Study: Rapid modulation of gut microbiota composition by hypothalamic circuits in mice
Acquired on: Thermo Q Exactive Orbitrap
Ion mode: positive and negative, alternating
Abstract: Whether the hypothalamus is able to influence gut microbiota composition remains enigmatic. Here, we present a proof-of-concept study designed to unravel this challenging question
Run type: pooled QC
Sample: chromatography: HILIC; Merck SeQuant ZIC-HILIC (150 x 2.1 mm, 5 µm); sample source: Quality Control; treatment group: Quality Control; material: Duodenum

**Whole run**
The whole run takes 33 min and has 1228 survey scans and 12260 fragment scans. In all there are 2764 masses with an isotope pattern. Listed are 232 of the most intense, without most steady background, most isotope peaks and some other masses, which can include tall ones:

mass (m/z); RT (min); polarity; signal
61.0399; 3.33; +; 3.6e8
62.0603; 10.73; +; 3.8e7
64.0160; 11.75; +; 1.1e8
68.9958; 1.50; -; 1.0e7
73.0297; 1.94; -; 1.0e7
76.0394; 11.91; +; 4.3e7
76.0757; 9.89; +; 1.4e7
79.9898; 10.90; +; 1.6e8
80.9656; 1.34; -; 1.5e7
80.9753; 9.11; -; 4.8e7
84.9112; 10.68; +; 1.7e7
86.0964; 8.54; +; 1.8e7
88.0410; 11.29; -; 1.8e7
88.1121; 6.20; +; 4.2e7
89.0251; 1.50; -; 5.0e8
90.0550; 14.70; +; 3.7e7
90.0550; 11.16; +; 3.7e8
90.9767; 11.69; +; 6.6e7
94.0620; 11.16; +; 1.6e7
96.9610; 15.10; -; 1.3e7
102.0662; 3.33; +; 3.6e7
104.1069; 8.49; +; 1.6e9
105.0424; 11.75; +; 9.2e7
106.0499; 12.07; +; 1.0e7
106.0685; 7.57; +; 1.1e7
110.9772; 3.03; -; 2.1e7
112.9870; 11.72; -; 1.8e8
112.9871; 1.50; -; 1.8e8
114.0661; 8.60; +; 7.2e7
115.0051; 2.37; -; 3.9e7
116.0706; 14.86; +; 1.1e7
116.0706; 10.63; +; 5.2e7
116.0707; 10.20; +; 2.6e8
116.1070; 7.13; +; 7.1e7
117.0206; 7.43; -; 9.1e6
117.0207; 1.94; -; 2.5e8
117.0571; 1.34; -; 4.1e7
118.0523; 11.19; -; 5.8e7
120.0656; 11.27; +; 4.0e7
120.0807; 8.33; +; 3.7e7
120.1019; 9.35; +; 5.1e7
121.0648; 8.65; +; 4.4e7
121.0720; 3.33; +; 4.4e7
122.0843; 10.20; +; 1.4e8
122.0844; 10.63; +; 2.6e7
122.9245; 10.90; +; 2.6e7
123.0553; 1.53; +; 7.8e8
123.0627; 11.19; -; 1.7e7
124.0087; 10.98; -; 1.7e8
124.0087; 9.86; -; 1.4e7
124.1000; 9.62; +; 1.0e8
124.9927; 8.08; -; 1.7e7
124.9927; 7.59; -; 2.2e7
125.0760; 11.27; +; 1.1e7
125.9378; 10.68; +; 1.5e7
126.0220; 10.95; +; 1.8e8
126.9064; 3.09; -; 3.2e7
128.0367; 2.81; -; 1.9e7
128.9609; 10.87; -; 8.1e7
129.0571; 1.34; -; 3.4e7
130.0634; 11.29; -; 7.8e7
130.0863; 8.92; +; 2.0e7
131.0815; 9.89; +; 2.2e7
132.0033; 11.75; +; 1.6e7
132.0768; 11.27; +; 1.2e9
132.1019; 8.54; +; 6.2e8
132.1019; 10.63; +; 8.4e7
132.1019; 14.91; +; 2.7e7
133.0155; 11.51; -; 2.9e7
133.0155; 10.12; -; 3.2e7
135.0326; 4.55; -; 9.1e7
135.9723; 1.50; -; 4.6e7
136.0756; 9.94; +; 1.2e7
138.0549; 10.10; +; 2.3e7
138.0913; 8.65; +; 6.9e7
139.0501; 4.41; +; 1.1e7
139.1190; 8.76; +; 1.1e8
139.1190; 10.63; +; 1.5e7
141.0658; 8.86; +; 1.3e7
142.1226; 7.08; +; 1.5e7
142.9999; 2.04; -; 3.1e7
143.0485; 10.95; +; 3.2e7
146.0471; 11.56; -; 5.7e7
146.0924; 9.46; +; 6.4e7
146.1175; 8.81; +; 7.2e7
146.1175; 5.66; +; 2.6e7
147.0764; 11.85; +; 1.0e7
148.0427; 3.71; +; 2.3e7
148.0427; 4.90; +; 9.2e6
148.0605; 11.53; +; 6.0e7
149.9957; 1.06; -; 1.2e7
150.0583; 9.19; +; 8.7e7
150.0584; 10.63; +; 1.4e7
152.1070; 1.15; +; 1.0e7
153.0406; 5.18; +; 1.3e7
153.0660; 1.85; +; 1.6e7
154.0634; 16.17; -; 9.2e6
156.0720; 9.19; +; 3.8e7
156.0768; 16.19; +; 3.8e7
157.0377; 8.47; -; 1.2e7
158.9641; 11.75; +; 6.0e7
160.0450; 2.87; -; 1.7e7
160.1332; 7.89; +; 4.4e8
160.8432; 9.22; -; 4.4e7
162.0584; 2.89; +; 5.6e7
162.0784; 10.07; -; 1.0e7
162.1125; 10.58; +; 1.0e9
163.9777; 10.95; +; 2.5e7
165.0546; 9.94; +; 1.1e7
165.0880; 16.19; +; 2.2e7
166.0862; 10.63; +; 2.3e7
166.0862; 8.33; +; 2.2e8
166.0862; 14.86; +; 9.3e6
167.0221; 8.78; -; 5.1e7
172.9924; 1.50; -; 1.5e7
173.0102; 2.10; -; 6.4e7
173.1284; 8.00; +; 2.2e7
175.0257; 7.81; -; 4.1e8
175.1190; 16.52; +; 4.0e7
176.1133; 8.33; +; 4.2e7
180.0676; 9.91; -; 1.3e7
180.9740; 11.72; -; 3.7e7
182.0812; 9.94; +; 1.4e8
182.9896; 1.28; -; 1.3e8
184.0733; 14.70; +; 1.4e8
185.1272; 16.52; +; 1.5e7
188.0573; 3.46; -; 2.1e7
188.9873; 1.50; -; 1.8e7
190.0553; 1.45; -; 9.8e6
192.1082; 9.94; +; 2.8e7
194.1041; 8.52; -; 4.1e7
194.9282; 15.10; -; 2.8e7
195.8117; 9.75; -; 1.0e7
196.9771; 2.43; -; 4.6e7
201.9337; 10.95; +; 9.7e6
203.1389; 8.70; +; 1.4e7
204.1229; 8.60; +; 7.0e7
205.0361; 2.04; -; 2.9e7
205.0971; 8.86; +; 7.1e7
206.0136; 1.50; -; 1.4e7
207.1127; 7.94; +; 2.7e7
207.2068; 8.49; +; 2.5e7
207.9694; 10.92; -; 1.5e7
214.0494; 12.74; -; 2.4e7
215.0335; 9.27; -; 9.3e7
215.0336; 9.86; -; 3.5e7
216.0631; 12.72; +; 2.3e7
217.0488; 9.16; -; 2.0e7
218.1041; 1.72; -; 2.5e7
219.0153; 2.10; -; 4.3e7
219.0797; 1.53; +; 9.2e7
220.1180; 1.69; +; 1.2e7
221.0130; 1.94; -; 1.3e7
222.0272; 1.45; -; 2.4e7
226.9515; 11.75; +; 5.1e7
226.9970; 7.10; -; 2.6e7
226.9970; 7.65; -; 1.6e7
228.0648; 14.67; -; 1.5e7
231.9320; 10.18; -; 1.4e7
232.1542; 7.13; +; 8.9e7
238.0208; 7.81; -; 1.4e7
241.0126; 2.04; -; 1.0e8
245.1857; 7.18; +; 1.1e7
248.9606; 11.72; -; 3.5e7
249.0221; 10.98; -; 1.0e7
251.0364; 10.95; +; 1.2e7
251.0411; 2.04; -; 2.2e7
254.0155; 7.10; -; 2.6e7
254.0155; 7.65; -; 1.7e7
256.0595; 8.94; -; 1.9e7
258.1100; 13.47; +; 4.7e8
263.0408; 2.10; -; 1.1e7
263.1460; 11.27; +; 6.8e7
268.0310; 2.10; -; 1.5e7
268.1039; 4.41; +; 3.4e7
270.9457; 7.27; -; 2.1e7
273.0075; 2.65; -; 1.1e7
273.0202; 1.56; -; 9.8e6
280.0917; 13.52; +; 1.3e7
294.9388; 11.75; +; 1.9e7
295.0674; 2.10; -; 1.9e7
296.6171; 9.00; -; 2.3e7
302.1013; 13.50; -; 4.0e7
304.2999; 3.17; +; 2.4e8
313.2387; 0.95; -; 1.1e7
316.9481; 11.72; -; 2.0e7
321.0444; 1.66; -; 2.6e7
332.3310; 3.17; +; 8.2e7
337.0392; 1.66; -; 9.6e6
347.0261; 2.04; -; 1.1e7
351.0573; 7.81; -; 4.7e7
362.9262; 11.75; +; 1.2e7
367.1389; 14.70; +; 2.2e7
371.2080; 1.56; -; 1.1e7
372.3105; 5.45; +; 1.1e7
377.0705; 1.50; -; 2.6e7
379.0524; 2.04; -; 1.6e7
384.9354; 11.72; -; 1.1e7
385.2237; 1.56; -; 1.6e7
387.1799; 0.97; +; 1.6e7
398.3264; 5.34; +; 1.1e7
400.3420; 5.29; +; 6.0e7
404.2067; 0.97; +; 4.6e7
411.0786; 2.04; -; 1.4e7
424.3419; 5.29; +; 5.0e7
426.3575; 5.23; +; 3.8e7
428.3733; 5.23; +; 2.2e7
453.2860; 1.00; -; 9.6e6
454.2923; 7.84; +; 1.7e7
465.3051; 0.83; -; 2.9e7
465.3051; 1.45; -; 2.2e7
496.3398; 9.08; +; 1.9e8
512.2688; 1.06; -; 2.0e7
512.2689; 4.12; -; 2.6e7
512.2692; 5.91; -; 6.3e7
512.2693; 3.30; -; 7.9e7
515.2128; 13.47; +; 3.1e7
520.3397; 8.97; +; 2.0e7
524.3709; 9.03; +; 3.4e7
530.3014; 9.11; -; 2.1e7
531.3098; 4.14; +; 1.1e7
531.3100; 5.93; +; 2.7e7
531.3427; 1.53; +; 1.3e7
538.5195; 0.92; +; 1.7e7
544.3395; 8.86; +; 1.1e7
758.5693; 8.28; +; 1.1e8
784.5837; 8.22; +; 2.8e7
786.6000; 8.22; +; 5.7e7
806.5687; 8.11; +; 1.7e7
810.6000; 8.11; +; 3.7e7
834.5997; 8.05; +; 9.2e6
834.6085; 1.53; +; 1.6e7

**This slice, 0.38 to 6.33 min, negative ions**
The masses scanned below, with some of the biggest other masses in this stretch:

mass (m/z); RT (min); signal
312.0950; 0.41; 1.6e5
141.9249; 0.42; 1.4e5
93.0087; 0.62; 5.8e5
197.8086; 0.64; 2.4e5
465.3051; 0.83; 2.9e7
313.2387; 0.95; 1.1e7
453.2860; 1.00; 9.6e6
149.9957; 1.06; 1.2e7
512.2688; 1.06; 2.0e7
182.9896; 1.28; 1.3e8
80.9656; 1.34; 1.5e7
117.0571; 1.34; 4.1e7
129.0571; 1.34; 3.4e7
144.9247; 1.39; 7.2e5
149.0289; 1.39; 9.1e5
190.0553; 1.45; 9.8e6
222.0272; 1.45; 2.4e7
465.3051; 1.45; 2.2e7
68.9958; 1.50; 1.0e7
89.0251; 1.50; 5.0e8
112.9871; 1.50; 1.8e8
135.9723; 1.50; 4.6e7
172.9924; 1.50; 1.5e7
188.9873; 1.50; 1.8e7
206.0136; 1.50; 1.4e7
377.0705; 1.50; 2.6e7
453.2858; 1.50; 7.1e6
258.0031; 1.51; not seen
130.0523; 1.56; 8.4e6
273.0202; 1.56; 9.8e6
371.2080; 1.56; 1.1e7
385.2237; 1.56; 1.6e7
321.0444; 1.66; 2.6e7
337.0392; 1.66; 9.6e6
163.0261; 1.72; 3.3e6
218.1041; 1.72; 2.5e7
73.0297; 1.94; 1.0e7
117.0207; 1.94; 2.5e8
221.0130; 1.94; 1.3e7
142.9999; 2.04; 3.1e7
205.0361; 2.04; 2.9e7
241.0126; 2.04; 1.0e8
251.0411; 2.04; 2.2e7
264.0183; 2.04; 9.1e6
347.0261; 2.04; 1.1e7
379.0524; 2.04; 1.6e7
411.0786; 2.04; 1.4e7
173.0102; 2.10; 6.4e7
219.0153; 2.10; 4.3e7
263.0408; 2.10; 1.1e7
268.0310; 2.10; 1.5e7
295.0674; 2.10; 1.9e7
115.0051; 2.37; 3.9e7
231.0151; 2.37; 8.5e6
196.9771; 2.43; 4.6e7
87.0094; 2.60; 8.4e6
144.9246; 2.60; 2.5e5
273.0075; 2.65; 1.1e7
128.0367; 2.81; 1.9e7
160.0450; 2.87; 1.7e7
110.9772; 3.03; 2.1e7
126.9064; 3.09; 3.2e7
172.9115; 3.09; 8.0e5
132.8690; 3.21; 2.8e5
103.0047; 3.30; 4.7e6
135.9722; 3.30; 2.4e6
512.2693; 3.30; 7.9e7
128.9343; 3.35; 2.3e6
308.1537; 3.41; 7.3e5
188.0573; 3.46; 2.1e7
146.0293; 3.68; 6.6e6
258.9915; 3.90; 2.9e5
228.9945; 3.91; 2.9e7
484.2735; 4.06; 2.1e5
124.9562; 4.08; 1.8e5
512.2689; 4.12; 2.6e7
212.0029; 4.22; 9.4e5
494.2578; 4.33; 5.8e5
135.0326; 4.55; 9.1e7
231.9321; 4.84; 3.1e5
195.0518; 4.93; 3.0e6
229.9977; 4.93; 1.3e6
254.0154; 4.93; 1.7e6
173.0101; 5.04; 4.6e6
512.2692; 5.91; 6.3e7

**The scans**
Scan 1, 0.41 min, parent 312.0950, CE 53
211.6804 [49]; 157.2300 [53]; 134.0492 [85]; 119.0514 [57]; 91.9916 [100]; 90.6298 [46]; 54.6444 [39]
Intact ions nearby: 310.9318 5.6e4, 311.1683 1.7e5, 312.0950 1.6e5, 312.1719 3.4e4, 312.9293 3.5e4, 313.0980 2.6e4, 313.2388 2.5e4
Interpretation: Tentative composition C11H14N5O6-. A better scan would help confirm this.

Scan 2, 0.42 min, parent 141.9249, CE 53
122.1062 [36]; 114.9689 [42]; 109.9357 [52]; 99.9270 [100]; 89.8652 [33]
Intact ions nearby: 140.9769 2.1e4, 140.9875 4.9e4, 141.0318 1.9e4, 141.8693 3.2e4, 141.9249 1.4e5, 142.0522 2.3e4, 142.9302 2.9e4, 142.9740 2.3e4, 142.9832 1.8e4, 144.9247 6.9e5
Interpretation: Reads as inorganic or metal-containing ion. Estimated probability 0.65.

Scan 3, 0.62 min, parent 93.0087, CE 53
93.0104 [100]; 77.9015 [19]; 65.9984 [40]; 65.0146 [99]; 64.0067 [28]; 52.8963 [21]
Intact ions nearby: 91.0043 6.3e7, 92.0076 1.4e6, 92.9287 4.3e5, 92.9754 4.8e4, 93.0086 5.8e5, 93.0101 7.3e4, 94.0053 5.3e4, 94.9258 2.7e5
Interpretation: Losses from the precursor: HCN to 65.9984, CO to 65.0146.

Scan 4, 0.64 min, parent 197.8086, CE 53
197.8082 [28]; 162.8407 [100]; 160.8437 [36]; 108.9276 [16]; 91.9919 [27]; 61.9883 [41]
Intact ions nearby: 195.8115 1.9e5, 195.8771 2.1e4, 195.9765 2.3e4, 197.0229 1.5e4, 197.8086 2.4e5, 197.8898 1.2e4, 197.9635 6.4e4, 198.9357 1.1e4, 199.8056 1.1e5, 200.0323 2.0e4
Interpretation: Reads as inorganic or metal-containing ion. Estimated probability 0.65.

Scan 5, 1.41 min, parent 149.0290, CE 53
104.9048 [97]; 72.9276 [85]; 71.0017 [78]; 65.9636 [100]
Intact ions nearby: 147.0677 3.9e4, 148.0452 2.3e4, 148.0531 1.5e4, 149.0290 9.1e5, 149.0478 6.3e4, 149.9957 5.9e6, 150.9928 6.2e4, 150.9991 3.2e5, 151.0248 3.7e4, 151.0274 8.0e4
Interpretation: Reads as inorganic or metal-containing ion. Estimated probability 0.65.

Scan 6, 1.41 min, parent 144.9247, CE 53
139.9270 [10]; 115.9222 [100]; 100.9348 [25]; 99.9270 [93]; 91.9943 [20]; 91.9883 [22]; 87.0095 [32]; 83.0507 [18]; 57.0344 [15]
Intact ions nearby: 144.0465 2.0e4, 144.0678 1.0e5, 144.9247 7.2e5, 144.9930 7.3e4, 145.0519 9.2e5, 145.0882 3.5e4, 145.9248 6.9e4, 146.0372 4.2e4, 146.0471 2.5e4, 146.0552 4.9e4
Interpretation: Reads as inorganic or metal-containing ion. Estimated probability 0.80. The spectrum may be mixed.

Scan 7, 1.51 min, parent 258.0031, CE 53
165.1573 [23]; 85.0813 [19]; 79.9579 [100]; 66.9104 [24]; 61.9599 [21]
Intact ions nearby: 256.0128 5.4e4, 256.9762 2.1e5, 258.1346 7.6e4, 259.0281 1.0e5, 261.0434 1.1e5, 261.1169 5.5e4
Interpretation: Reads as inorganic or metal-containing ion. Estimated probability 0.65.

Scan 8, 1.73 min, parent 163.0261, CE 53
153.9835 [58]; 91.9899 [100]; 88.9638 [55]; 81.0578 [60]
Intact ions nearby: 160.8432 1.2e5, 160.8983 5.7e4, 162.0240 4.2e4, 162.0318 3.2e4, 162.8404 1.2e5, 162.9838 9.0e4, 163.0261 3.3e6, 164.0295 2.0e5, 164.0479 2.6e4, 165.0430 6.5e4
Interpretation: Tentative composition C6H3N4O2-. Some main peaks are unassigned, so the spectrum may be mixed.

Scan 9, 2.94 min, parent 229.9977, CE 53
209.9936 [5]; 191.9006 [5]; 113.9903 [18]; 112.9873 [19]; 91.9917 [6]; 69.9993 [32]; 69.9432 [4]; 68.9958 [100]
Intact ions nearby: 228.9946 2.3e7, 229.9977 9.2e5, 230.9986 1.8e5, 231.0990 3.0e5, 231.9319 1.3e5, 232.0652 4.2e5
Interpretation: Tentative composition C4H3F6O4-. What was isolated is the M+1 isotope of that ion. Estimated probability 0.75.

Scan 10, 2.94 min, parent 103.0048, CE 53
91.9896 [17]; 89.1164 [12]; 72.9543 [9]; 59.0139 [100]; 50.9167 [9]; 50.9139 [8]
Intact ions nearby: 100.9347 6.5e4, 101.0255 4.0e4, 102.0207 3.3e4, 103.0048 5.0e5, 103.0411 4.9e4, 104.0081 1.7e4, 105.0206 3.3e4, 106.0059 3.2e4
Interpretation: Losses from the precursor: CO2 to 59.0139. Fragments with one fitting formula: 59.0139 C2H3O2-.

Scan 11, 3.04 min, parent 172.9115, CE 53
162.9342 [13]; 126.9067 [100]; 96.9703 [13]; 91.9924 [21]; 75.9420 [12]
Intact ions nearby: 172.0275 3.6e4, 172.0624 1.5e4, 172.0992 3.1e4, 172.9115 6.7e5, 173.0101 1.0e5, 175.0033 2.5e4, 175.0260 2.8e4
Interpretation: Reads as inorganic or metal-containing ion. Estimated probability 0.65.

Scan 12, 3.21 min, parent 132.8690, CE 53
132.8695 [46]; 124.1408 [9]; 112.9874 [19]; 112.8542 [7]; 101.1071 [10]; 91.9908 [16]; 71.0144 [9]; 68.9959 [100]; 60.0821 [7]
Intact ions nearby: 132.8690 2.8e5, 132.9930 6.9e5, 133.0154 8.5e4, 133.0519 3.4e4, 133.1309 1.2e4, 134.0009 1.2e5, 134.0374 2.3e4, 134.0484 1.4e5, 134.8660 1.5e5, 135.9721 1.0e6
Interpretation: No confident match or formula. The spectrum may be mixed.

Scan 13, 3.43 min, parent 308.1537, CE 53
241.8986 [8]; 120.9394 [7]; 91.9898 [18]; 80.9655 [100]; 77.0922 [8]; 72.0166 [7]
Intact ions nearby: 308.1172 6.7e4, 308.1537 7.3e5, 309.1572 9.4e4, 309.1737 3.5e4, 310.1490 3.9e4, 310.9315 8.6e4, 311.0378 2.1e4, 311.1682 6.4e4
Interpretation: Likely formula C13H27NO5S ([M-H]-, ion C13H26NO5S-). A better scan would help confirm this. Estimated probability 0.91.
Peak formulas, by exact mass:
  80.9655: HO3S-

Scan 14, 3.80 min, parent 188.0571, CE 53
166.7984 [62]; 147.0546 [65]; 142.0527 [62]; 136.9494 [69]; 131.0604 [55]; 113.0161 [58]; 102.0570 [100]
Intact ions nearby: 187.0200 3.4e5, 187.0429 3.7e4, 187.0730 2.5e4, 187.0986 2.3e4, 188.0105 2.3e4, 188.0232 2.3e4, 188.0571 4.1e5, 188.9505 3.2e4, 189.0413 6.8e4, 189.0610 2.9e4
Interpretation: Tentative composition C7H10NO5-. A better scan would help confirm this. Some main peaks are unassigned, so the spectrum may be mixed.

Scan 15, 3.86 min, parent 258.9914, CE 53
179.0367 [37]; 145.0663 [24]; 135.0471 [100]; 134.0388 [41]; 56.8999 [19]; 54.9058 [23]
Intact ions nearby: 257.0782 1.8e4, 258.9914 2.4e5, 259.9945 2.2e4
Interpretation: The ion is C9H7O7S-. A better scan would help confirm this. Some main peaks are unassigned, so the spectrum may be mixed.

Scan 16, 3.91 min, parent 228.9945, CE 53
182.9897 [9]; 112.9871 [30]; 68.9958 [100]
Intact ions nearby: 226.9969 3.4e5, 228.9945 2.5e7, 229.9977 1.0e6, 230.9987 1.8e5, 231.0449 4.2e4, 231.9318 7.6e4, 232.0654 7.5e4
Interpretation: Tentative composition C4H3F6O4-. Estimated probability 0.84.
Peak formulas, by exact mass:
  68.9958: CF3-
  182.9897: C3HF6O2- (CH2O2 lost)

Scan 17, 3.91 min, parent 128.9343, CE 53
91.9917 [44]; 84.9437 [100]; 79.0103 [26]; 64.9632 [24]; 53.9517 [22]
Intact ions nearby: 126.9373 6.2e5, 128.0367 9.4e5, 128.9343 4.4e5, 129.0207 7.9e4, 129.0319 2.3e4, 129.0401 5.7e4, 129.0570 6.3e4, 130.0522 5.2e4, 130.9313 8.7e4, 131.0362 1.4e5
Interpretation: Reads as inorganic or metal-containing ion. A better scan would help confirm this. Estimated probability 0.78.

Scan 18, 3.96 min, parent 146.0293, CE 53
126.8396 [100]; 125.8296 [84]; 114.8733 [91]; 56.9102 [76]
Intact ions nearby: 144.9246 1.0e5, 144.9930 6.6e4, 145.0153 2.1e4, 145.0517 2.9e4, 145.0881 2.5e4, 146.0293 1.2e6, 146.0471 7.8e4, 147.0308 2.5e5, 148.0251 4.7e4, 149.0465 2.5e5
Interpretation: Reads as inorganic or metal-containing ion. Estimated probability 0.65.

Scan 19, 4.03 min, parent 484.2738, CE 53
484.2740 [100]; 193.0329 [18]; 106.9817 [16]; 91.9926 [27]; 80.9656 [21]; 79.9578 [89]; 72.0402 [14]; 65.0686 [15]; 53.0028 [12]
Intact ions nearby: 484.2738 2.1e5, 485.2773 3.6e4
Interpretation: Tentatively CC(CC(=O)NCCS(=O)(=O)O)C1CCC2C3C(O)CC4CC(O)CCC4(C)C3CCC12C or a related isomer (C25H43NO6S, [M-H]-). Estimated probability 0.69.
Peak formulas, by exact mass:
  53.0028: C3HO-
  80.9656: HO3S-
  106.9817: C2H3O3S-
  193.0329: C10H9O2S-
  484.2740: C25H42NO6S- precursor
Structure candidates for C25H43NO6S [M-H]-, most likely first:
  CC(CC(=O)NCCS(=O)(=O)O)C1CCC2C3C(O)CC4CC(O)CCC4(C)C3CCC12C (0.14)
  CC12CCC(O)CC1CCC1C2CC(O)C2(C)C(CCCC(=O)NCCS(=O)(=O)O)CCC12 (0.07)
  CC(CC(=O)NCCS(=O)(=O)O)C1CCC2C1C(C)CC1C2C(O)CC2CC(O)CCC21C (0.04)
  CC12CCCCC1CC(O)C1C2CC(O)C2(C)C(CCCC(=O)NCCS(=O)(=O)O)CCC12 (0.03)
  none of these (0.72)

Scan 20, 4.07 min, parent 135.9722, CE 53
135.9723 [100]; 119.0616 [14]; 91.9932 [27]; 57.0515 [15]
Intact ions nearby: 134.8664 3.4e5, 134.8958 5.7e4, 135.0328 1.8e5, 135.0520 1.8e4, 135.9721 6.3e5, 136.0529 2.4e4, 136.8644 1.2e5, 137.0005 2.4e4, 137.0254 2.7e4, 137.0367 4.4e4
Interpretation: Reads as inorganic or metal-containing ion. A better scan would help confirm this. Estimated probability 0.78.

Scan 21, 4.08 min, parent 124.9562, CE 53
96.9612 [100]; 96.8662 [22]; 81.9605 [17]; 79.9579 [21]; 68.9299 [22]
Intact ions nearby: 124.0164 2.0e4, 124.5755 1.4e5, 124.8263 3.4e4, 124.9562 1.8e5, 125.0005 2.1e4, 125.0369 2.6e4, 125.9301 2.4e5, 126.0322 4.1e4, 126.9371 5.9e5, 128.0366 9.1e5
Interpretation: Reads as inorganic or metal-containing ion. Estimated probability 0.65. The spectrum may be mixed.

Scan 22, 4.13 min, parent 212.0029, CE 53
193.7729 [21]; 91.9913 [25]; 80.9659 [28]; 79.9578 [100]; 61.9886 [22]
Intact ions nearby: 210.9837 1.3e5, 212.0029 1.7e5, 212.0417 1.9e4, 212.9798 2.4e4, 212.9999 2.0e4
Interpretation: Reads as inorganic or metal-containing ion. Estimated probability 0.80.

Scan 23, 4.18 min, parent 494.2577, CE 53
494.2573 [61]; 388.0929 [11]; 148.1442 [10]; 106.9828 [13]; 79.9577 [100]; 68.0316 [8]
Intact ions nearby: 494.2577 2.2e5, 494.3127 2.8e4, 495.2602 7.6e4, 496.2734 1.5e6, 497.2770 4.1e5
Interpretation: Tentative composition C26H40NO6S-. Another ion of the same compound would help confirm this. Estimated probability 0.79.

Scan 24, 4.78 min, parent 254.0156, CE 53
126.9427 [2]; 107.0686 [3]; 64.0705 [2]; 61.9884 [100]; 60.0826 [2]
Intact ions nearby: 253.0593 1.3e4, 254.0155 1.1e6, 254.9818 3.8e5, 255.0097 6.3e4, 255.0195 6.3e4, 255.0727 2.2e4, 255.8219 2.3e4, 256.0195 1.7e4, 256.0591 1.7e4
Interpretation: Formula candidates: C7H12NO5S2- 0.10.

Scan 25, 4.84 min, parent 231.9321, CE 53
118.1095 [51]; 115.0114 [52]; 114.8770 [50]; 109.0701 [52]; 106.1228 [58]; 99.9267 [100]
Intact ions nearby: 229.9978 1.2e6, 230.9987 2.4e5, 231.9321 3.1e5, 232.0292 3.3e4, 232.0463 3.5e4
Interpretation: Reads as inorganic or metal-containing ion. A better scan would help confirm this. Estimated probability 0.78.

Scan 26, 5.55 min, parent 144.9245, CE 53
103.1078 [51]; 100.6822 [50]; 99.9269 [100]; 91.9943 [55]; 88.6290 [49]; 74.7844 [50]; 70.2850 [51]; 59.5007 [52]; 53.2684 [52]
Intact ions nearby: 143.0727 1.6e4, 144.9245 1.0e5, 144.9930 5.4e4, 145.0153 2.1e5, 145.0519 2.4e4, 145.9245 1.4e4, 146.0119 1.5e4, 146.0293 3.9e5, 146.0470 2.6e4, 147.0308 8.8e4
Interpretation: Reads as inorganic or metal-containing ion. A better scan would help confirm this. Estimated probability 0.78. The spectrum may be mixed.

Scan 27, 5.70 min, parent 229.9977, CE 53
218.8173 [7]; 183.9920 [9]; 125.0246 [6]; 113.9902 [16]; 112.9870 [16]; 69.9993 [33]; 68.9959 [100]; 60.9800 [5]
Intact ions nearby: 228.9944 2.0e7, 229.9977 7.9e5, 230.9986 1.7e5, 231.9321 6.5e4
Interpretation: Tentative composition C4H3F6O4-. What was isolated is the M+1 isotope of that ion. Estimated probability 0.57.

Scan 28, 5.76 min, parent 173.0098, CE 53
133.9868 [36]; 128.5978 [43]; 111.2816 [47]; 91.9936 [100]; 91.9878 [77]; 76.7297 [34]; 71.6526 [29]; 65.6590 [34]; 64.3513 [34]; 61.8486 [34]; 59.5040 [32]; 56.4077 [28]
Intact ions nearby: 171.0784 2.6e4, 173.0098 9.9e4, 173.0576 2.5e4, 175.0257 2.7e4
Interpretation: Tentative composition C6H5O6-. A better scan would help confirm this. Some main peaks are unassigned, so the spectrum may be mixed.

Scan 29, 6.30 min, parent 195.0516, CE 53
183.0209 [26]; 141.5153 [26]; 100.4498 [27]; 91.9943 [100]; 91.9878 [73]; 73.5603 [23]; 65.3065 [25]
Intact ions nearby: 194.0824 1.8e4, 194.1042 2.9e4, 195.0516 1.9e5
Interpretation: Tentative composition C6H11O7-. A better scan would help confirm this. Some main peaks are unassigned, so the spectrum may be mixed.

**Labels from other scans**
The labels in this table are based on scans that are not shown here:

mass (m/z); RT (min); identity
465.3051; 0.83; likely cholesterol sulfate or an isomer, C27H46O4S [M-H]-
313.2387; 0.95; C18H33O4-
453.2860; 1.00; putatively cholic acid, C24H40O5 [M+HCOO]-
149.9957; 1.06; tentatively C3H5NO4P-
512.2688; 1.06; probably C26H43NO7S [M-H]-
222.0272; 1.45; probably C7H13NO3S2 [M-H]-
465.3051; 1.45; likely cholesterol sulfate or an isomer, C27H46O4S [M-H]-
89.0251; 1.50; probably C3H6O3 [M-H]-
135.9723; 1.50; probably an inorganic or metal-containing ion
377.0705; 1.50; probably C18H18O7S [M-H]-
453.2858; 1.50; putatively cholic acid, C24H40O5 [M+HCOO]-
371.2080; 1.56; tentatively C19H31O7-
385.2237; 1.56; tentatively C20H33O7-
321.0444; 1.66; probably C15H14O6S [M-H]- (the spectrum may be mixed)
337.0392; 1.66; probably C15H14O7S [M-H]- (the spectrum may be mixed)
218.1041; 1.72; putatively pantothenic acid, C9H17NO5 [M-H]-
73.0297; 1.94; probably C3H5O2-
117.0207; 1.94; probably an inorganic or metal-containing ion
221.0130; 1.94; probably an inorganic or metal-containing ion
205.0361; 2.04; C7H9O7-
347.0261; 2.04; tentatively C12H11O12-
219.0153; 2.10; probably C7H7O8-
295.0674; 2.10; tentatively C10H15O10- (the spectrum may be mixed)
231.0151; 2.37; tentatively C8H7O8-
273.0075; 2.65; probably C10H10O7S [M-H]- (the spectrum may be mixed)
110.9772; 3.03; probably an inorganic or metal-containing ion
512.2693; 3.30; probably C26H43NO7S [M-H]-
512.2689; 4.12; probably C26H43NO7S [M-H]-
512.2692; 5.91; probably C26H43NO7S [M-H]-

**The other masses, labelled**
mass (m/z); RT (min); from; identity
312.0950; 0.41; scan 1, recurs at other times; tentatively C11H14N5O6- (perhaps background, or a peak's tail)
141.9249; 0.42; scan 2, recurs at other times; probably an inorganic or metal-containing ion (perhaps background, or a peak's tail)
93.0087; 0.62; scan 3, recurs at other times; unknown (perhaps background, or a peak's tail)
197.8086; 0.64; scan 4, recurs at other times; probably an inorganic or metal-containing ion (perhaps background, or a peak's tail)
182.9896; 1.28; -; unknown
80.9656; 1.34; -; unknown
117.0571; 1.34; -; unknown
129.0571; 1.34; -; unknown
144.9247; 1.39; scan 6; probably an inorganic or metal-containing ion
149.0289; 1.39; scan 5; probably an inorganic or metal-containing ion
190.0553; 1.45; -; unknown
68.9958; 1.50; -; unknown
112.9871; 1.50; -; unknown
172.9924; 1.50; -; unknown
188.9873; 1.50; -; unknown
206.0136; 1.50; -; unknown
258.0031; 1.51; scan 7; probably an inorganic or metal-containing ion (not in the survey scan, so doubtful)
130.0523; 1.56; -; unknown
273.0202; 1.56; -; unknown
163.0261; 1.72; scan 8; tentatively C6H3N4O2- (the spectrum may be mixed)
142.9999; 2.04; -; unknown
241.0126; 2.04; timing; probably [M+Cl]- of the molecule that gives 205.0361 (C7H10O7)
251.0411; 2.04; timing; probably [M+HCOO]- of the molecule that gives 205.0361 (C7H10O7)
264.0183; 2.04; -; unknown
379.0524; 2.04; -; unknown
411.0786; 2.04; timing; probably [2M-H]- of the molecule that gives 205.0361 (C7H10O7)
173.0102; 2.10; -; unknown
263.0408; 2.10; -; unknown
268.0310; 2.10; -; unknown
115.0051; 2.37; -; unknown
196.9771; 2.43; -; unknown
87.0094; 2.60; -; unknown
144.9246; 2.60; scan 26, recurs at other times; probably an inorganic or metal-containing ion (perhaps background, or a peak's tail)
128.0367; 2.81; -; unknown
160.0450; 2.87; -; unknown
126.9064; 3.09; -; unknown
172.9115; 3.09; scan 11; probably an inorganic or metal-containing ion
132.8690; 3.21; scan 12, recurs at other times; unknown (perhaps background, or a peak's tail)
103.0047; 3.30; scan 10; unknown
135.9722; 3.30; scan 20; probably an inorganic or metal-containing ion
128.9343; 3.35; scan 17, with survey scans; probably an isotope peak of 126.9372
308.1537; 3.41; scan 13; probably C13H27NO5S [M-H]-
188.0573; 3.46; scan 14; tentatively C7H10NO5- (the spectrum may be mixed)
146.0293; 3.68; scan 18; probably an inorganic or metal-containing ion
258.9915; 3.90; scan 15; probably C9H7O7S- (the spectrum may be mixed)
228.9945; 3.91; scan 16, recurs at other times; tentatively C4H3F6O4- (perhaps background, or a peak's tail)
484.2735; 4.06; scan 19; tentatively CC(CC(=O)NCCS(=O)(=O)O)C1CCC2C3C(O)CC4CC(O)CCC4(C)C3CCC12C or an isomer, C25H43NO6S [M-H]-
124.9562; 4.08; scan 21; probably an inorganic or metal-containing ion
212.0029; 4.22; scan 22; probably an inorganic or metal-containing ion
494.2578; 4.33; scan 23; tentatively C26H40NO6S-
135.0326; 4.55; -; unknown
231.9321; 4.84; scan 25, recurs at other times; probably an inorganic or metal-containing ion (perhaps background, or a peak's tail)
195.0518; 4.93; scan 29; tentatively C6H11O7- (the spectrum may be mixed)
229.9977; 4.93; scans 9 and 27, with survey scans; probably an isotope peak of 226.9971
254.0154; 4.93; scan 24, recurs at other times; unknown (perhaps background, or a peak's tail)
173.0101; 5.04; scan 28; tentatively C6H5O6- (the spectrum may be mixed)

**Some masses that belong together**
- At 2.04 min, 4 masses probably come from one molecule, C7H10O7: 205.0361 [M-H]-, 251.0411 [M+HCOO]-, 241.0126 [M+Cl]- and 411.0786 [2M-H]-.